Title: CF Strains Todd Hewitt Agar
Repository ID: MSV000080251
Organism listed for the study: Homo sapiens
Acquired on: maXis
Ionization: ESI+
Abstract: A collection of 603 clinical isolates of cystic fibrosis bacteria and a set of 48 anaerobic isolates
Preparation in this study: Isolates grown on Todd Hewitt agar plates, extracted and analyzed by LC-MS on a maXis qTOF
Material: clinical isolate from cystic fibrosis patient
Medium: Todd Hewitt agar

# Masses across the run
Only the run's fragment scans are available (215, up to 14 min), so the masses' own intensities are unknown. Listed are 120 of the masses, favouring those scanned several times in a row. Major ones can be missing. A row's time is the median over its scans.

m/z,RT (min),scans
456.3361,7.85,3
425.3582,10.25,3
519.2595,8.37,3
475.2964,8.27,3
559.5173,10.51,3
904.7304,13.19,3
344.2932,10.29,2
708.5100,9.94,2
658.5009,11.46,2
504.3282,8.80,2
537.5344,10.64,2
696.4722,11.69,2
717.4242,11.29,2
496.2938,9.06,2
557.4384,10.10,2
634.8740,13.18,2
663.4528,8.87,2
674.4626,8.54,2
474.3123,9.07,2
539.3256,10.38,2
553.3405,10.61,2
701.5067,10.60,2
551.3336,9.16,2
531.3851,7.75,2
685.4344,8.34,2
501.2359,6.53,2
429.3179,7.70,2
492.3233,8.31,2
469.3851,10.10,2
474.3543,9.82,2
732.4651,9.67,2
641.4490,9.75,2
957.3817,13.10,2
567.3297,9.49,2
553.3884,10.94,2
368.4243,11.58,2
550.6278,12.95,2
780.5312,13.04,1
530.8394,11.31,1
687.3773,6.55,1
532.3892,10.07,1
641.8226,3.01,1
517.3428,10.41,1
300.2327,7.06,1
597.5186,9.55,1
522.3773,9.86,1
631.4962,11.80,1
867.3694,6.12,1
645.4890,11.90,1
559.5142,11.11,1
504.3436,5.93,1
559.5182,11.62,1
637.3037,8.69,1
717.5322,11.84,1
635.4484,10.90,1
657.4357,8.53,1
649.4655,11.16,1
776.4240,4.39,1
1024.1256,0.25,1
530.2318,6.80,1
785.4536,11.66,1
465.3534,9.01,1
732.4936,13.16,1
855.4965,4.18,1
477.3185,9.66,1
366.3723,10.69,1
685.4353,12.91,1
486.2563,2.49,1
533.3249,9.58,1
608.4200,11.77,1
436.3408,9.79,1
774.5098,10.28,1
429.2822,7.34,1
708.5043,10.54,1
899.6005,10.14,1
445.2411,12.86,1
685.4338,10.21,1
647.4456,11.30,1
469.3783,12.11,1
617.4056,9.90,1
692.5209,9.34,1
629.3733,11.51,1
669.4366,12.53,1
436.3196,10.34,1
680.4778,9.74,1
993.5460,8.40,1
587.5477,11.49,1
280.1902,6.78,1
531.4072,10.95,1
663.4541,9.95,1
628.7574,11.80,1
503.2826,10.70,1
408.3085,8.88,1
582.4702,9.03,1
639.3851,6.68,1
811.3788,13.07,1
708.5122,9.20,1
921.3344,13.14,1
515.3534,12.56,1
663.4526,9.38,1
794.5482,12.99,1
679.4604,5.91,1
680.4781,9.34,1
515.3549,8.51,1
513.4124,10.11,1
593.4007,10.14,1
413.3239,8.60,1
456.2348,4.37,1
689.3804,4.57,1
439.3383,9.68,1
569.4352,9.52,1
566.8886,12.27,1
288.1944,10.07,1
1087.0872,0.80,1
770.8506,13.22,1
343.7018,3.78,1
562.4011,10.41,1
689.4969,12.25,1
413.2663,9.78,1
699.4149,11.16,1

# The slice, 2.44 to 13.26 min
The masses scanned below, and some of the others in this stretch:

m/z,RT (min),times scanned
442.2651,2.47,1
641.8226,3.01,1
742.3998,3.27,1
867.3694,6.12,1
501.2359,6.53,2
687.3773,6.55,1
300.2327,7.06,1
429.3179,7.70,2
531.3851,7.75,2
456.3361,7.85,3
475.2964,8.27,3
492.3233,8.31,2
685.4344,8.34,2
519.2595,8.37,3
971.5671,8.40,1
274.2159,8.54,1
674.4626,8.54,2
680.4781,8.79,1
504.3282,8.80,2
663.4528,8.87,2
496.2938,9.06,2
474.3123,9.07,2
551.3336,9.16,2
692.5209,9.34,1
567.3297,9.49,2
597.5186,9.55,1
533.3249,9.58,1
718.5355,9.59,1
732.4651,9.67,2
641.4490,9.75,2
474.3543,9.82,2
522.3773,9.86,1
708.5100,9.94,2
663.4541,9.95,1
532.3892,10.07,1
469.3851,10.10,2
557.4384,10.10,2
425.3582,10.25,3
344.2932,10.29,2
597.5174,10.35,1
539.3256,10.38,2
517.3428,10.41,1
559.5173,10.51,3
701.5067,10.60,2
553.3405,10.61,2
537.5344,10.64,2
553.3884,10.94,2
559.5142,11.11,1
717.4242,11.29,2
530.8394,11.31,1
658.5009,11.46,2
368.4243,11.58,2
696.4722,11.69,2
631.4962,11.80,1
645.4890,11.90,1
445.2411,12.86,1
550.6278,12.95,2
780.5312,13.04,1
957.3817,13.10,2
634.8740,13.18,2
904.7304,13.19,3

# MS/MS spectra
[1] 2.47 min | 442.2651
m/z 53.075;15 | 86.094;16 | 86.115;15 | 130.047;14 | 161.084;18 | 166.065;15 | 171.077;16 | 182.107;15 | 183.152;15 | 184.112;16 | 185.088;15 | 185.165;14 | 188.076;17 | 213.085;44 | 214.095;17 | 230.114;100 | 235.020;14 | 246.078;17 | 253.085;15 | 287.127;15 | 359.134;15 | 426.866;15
Tentative composition C20H36N5O6+. The call may need more than this one scan.
Peak assignments:
  m/z 166.065 C12H8N+
  m/z 171.077 C7H11N2O3+
  m/z 184.112 C13H14N+
  m/z 185.165 C10H21N2O+
  m/z 188.076 C5H10N5O3+
  m/z 214.095 C12H12N3O+
  m/z 230.114 C9H16N3O4+
  m/z 287.127 C17H19O4+

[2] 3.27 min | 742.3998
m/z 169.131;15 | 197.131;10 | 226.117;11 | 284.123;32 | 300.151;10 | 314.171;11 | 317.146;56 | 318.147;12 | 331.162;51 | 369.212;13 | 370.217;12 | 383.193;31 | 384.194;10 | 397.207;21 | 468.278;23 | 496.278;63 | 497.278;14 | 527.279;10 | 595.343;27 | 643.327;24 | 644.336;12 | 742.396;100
C33H56N7O12+; most likely C33H55N7O12 as [M+H]+. No structure assigned.
Peak assignments:
  m/z 197.131 C15H17+
  m/z 300.151 C8H22N5O7+
  m/z 496.278 C23H38N5O7+
  m/z 497.278 C20H41N4O10+
  m/z 643.327 C28H47N6O11+ (C5H9NO lost)
  m/z 742.396 C33H56N7O12+ precursor
Ranked candidates for C33H55N7O12 [M+H]+:
  CCC(C)C(NC(=O)C(CCC(=O)O)NC(=O)CNC(=O)C1CCCN1C(=O)C(N)C(C)C)C(=O)NC(C(=O)NC(CCC(=O)O)C(=O)O)C(C)C: 29%
  other: 71%

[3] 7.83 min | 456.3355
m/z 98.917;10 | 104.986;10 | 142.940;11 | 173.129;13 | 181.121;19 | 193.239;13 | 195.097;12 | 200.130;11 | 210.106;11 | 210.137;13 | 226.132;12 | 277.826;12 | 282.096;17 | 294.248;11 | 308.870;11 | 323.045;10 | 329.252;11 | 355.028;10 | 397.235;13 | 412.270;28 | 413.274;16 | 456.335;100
Tentative composition C31H42N3+. This scan alone may not settle the call. Some main peaks are unassigned, so the spectrum may be mixed.

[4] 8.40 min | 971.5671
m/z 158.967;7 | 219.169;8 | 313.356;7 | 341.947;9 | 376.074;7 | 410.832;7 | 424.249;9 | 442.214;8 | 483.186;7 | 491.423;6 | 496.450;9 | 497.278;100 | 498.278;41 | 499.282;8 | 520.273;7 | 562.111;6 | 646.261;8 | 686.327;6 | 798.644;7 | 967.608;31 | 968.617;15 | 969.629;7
Tentative composition C56H86NaO8P2+. Another ion of the same compound would help confirm this.

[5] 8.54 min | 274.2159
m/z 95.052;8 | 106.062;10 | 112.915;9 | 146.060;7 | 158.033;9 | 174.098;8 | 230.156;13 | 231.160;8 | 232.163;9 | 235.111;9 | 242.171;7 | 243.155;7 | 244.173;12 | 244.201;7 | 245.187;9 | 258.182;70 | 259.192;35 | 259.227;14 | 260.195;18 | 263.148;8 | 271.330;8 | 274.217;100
C18H28NO+; most likely C18H27NO as [M+H]+. No structure assigned.

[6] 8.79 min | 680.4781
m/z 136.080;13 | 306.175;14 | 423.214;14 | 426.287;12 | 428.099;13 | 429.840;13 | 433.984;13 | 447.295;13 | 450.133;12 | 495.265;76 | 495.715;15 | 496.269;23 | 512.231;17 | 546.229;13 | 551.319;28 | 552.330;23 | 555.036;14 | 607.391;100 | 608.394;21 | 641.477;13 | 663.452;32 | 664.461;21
Likely Tris(2,4-di-tert-butylphenyl)phosphate, CC(C)(C)c1ccc(OP(=O)(Oc2ccc(C(C)(C)C)cc2C(C)(C)C)Oc2ccc(C(C)(C)C)cc2C(C)(C)C)c(C(C)(C)C)c1 (C42H63O4P, [M+NH4]+).

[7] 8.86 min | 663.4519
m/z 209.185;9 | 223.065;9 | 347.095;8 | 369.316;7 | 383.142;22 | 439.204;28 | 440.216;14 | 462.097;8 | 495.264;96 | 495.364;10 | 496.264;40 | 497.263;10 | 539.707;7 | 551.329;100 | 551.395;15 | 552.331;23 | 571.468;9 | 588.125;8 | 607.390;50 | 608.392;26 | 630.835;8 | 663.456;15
Elutes with scan 6, and together they fit one molecule, C42H63O4P, as [M+NH4]+ there and [M+H]+ here. Formula C42H63O4P, ion [M+H]+. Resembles Tris(2,4-di-tert-butylphenyl)phosphate (c1cc(C(C)(C)C)cc(C(C)(C)C)c1OP(=O)(Oc1ccc(C(C)(C)C)cc1C(C)(C)C)Oc1ccc(C(C)(C)C)cc1C(C)(C)C) but not peak for peak; possibly an isomer.
Peak assignments:
  m/z 383.142 C22H24O4P+
  m/z 439.204 C26H32O4P+
  m/z 495.264 C30H40O4P+
  m/z 551.329 C34H48O4P+
  m/z 607.390 C38H56O4P+ (C4H8 lost)
  m/z 663.456 C42H64O4P+ precursor

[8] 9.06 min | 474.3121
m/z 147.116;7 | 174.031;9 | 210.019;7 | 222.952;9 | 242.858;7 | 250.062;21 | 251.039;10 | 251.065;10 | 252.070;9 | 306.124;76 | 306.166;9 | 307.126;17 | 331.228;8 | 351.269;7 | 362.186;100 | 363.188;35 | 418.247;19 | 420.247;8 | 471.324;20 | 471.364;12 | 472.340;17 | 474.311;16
Neutral losses: C4H8 to 418.247. Low-mass fragments fit 147.116 C11H15+.

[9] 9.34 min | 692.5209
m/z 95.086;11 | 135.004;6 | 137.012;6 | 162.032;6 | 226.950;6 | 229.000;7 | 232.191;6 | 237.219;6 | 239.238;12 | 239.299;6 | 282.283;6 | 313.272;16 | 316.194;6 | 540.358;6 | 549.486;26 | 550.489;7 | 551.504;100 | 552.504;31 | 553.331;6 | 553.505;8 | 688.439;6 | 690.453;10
Level 3: PE 32:0 | C37H74NO8P | [M+H]+.
Peak assignments:
  m/z 95.086 C7H11+
  m/z 162.032 C5H9NO3P+
  m/z 232.191 C12H26NO3+
  m/z 237.219 C16H29O+
  m/z 313.272 C19H37O3+
  m/z 549.486 C35H65O4+
  m/z 551.504 C35H67O4+

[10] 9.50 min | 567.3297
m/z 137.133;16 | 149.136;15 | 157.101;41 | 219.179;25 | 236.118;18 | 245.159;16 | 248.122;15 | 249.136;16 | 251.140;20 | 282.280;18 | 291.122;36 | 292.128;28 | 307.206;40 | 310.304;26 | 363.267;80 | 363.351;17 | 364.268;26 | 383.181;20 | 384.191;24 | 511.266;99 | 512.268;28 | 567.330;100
Neutral losses: C4H8 to 511.266. Low-mass fragments fit 157.101 C12H13+, 137.133 C10H17+.

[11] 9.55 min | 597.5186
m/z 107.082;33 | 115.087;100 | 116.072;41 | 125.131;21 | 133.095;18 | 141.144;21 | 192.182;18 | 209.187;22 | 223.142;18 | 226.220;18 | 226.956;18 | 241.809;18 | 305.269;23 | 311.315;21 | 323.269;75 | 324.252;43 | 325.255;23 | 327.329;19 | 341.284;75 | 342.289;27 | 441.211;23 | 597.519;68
Tentative composition C35H69N2O5+.

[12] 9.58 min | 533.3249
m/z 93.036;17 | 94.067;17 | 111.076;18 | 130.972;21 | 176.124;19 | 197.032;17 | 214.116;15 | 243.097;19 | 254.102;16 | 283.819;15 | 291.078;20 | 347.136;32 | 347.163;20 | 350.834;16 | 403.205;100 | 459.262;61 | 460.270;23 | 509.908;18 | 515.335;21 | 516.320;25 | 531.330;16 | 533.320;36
No annotation.

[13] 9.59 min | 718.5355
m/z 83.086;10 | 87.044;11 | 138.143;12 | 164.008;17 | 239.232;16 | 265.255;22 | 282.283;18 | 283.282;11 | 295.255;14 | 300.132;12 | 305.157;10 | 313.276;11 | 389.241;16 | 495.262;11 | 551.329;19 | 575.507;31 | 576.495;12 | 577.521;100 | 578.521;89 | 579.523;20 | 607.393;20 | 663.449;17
Level 3: PE 34:1 | C39H76NO8P | [M+H]+. Sum composition; the individual chains are not resolved.
Peak assignments:
  m/z 83.086 C6H11+
  m/z 87.044 C4H7O2+
  m/z 389.241 C20H38O5P+
  m/z 576.495 C36H66NO4+
  m/z 577.521 C37H69O4+
  m/z 578.521 C33H73NO4P+

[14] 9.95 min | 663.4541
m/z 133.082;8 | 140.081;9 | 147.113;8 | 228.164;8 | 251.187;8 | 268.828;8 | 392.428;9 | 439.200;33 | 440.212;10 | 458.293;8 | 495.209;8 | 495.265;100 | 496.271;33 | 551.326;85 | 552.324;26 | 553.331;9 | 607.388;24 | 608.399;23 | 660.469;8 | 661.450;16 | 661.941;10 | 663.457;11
Formula C42H63O4P, ion [M+H]+. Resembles Tris(2,4-di-tert-butylphenyl)phosphate (C(C)(C)(C)c1ccc(OP(=O)(Oc2ccc(C(C)(C)C)cc2C(C)(C)C)Oc2ccc(C(C)(C)C)cc2C(C)(C)C)c(C(C)(C)C)c1) but not peak for peak; possibly an isomer.
Peak assignments:
  m/z 439.200 C26H32O4P+
  m/z 495.265 C30H40O4P+
  m/z 551.326 C34H48O4P+
  m/z 607.388 C38H56O4P+ (C4H8 lost)
  m/z 663.457 C42H64O4P+ precursor

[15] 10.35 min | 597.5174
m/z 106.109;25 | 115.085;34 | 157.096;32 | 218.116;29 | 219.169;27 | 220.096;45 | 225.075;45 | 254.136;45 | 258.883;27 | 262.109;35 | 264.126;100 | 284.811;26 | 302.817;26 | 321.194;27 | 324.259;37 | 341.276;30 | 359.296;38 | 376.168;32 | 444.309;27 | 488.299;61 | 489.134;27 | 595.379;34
Low-mass fragments fit 115.085 C5H11N2O+.

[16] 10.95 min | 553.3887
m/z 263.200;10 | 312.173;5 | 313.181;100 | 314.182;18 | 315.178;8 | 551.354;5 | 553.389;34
Tentative composition C30H58NaO5S+.
Peak assignments:
  m/z 263.200 C17H27O2+
  m/z 553.389 C30H58NaO5S+ precursor
Ranked candidates for C30H58O5S [M+Na]+:
  Didodecyl 3,3'-sulphinylbispropionate, CCCCCCCCCCCCOC(=O)CC[S+]([O-])CCC(=O)OCCCCCCCCCCCC: 37%
  other: 63%

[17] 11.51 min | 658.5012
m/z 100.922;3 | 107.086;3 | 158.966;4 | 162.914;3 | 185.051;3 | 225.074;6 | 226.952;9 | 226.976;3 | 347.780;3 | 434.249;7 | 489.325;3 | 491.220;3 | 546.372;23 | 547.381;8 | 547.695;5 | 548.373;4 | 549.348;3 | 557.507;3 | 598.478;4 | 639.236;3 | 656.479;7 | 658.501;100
Neutral losses: C2H4O2 to 598.478. Low-mass fragments fit 107.086 C8H11+.

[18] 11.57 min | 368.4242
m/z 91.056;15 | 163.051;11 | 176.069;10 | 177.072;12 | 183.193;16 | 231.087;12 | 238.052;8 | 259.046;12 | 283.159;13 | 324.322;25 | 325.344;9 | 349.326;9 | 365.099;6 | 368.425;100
Tentative composition C25H54N+. This scan alone may not settle the call. Some main peaks are unassigned, so the spectrum may be mixed.

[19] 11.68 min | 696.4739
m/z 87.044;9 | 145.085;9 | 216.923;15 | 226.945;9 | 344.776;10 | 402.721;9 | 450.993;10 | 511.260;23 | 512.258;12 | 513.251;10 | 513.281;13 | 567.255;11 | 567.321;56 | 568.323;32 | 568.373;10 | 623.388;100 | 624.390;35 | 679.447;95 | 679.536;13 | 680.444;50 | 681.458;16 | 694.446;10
Neutral losses: NH3 to 679.447. Low-mass fragments fit 87.044 C4H7O2+.

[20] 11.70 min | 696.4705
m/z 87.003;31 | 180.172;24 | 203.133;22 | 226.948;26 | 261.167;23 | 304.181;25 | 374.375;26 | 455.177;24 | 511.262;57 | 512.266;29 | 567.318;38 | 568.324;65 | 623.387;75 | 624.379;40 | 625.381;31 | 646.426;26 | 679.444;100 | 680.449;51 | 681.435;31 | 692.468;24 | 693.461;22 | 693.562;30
Best formula C42H63N3O4 as [M+Na]+; not identified further.
Peak assignments:
  m/z 180.172 C10H23NNa+
  m/z 304.181 C20H22N3+
  m/z 567.318 C34H44N2NaO4+
  m/z 624.379 C37H51N3NaO4+ (C5H12 lost)
  m/z 679.444 C42H60N2NaO4+ (NH3 lost)

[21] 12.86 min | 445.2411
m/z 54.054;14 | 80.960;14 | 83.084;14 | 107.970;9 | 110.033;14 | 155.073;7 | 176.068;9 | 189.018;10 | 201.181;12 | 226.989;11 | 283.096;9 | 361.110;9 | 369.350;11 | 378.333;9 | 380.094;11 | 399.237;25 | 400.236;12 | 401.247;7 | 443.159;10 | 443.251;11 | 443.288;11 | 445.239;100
Low-mass fragments fit 110.033 C4H4N3O+, 83.084 C6H11+.

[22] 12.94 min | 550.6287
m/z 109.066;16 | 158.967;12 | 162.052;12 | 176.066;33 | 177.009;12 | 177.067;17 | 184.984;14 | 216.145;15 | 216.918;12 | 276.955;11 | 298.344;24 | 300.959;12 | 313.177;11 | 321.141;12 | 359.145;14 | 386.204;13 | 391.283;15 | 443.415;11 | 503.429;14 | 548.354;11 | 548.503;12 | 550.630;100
Tentative composition C38H80N+. Some main peaks are unassigned, so the spectrum may be mixed.

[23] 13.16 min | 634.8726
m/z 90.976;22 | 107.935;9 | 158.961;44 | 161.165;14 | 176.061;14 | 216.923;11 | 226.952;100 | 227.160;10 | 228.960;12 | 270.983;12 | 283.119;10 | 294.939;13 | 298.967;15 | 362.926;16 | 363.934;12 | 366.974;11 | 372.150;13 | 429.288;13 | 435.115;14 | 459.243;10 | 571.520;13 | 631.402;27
Likely salt cluster ion. This scan alone may not settle the call.

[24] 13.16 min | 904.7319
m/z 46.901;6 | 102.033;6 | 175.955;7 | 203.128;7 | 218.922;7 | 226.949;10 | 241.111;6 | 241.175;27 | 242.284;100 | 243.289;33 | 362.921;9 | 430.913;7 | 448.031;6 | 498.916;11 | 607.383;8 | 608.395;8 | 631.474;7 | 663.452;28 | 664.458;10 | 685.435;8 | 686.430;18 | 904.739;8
Tentative composition C58H98NO6+. This scan alone may not settle the call.

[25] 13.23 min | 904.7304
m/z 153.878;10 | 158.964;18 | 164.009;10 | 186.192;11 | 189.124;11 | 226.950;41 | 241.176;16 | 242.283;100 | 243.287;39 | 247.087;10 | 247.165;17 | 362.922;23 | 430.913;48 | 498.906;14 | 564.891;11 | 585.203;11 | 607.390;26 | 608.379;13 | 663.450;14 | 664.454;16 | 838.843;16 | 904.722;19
Tentative composition C58H98NO6+. This scan alone may not settle the call. Some main peaks are unassigned, so the spectrum may be mixed.

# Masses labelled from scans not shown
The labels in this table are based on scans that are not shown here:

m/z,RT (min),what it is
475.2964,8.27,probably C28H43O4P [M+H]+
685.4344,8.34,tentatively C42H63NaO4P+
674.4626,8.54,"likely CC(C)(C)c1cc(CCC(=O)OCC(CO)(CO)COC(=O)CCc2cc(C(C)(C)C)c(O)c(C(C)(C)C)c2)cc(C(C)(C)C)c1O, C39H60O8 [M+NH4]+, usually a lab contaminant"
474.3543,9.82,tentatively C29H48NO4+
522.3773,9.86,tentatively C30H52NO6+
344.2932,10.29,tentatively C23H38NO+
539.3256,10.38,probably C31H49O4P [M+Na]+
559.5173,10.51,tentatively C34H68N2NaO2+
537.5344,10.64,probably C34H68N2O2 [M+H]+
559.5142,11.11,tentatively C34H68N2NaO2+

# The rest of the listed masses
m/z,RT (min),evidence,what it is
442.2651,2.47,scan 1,tentatively C20H36N5O6+
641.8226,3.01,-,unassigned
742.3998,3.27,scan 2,probably C33H55N7O12 [M+H]+
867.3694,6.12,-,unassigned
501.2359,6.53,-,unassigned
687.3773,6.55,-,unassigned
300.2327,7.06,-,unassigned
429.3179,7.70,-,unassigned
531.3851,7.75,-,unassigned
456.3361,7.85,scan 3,tentatively C31H42N3+ (the spectrum may be mixed)
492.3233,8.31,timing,probably [M+NH4]+ of the molecule that gives 475.2964 (C28H43O4P)
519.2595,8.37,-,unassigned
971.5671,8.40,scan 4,tentatively C56H86NaO8P2+
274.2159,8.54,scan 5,probably C18H27NO [M+H]+
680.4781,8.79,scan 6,"likely Tris(2,4-di-tert-butylphenyl)phosphate, C42H63O4P [M+NH4]+, usually a lab contaminant"
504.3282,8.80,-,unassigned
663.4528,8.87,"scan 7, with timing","probably [M+H]+ of the molecule that gives 680.4781 (likely Tris(2,4-di-tert-butylphenyl)phosphate), usually a lab contaminant"
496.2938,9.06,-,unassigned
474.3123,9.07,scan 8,unassigned
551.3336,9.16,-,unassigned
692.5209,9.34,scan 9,"PE 32:0, C37H74NO8P [M+H]+"
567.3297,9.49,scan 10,unassigned
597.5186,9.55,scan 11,tentatively C35H69N2O5+
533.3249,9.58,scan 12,unassigned
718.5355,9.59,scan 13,"PE 34:1, C39H76NO8P [M+H]+"
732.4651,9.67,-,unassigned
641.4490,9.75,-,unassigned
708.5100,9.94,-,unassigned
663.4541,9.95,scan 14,"tentatively Tris(2,4-di-tert-butylphenyl)phosphate or an isomer, C42H63O4P [M+H]+, usually a lab contaminant"
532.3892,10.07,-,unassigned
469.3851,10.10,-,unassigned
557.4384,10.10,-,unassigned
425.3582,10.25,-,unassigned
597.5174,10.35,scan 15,unassigned
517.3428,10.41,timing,probably [M+H]+ of the molecule that gives 539.3256 (C31H49O4P)
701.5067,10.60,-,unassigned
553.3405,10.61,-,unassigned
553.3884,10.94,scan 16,tentatively C30H58NaO5S+
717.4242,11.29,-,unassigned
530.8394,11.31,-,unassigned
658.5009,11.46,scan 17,unassigned
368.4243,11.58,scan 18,tentatively C25H54N+ (the spectrum may be mixed)
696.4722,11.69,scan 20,probably C42H63N3O4 [M+Na]+
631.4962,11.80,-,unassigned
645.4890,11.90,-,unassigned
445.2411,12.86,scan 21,unassigned
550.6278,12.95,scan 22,tentatively C38H80N+ (the spectrum may be mixed)
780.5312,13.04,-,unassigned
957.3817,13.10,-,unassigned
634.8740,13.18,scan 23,probably a salt cluster ion
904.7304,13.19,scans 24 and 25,tentatively C58H98NO6+

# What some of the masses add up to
- At 8.27 min, 2 masses probably come from one molecule, C28H43O4P: 475.2964 [M+H]+ and 492.3233 [M+NH4]+.
- At 8.79 min, 2 masses probably come from one molecule, likely Tris(2,4-di-tert-butylphenyl)phosphate (C42H63O4P), usually a lab contaminant: 680.4781 [M+NH4]+ and 663.4528 [M+H]+.
- At 10.38 min, 2 masses probably come from one molecule, C31H49O4P: 539.3256 [M+Na]+ and 517.3428 [M+H]+.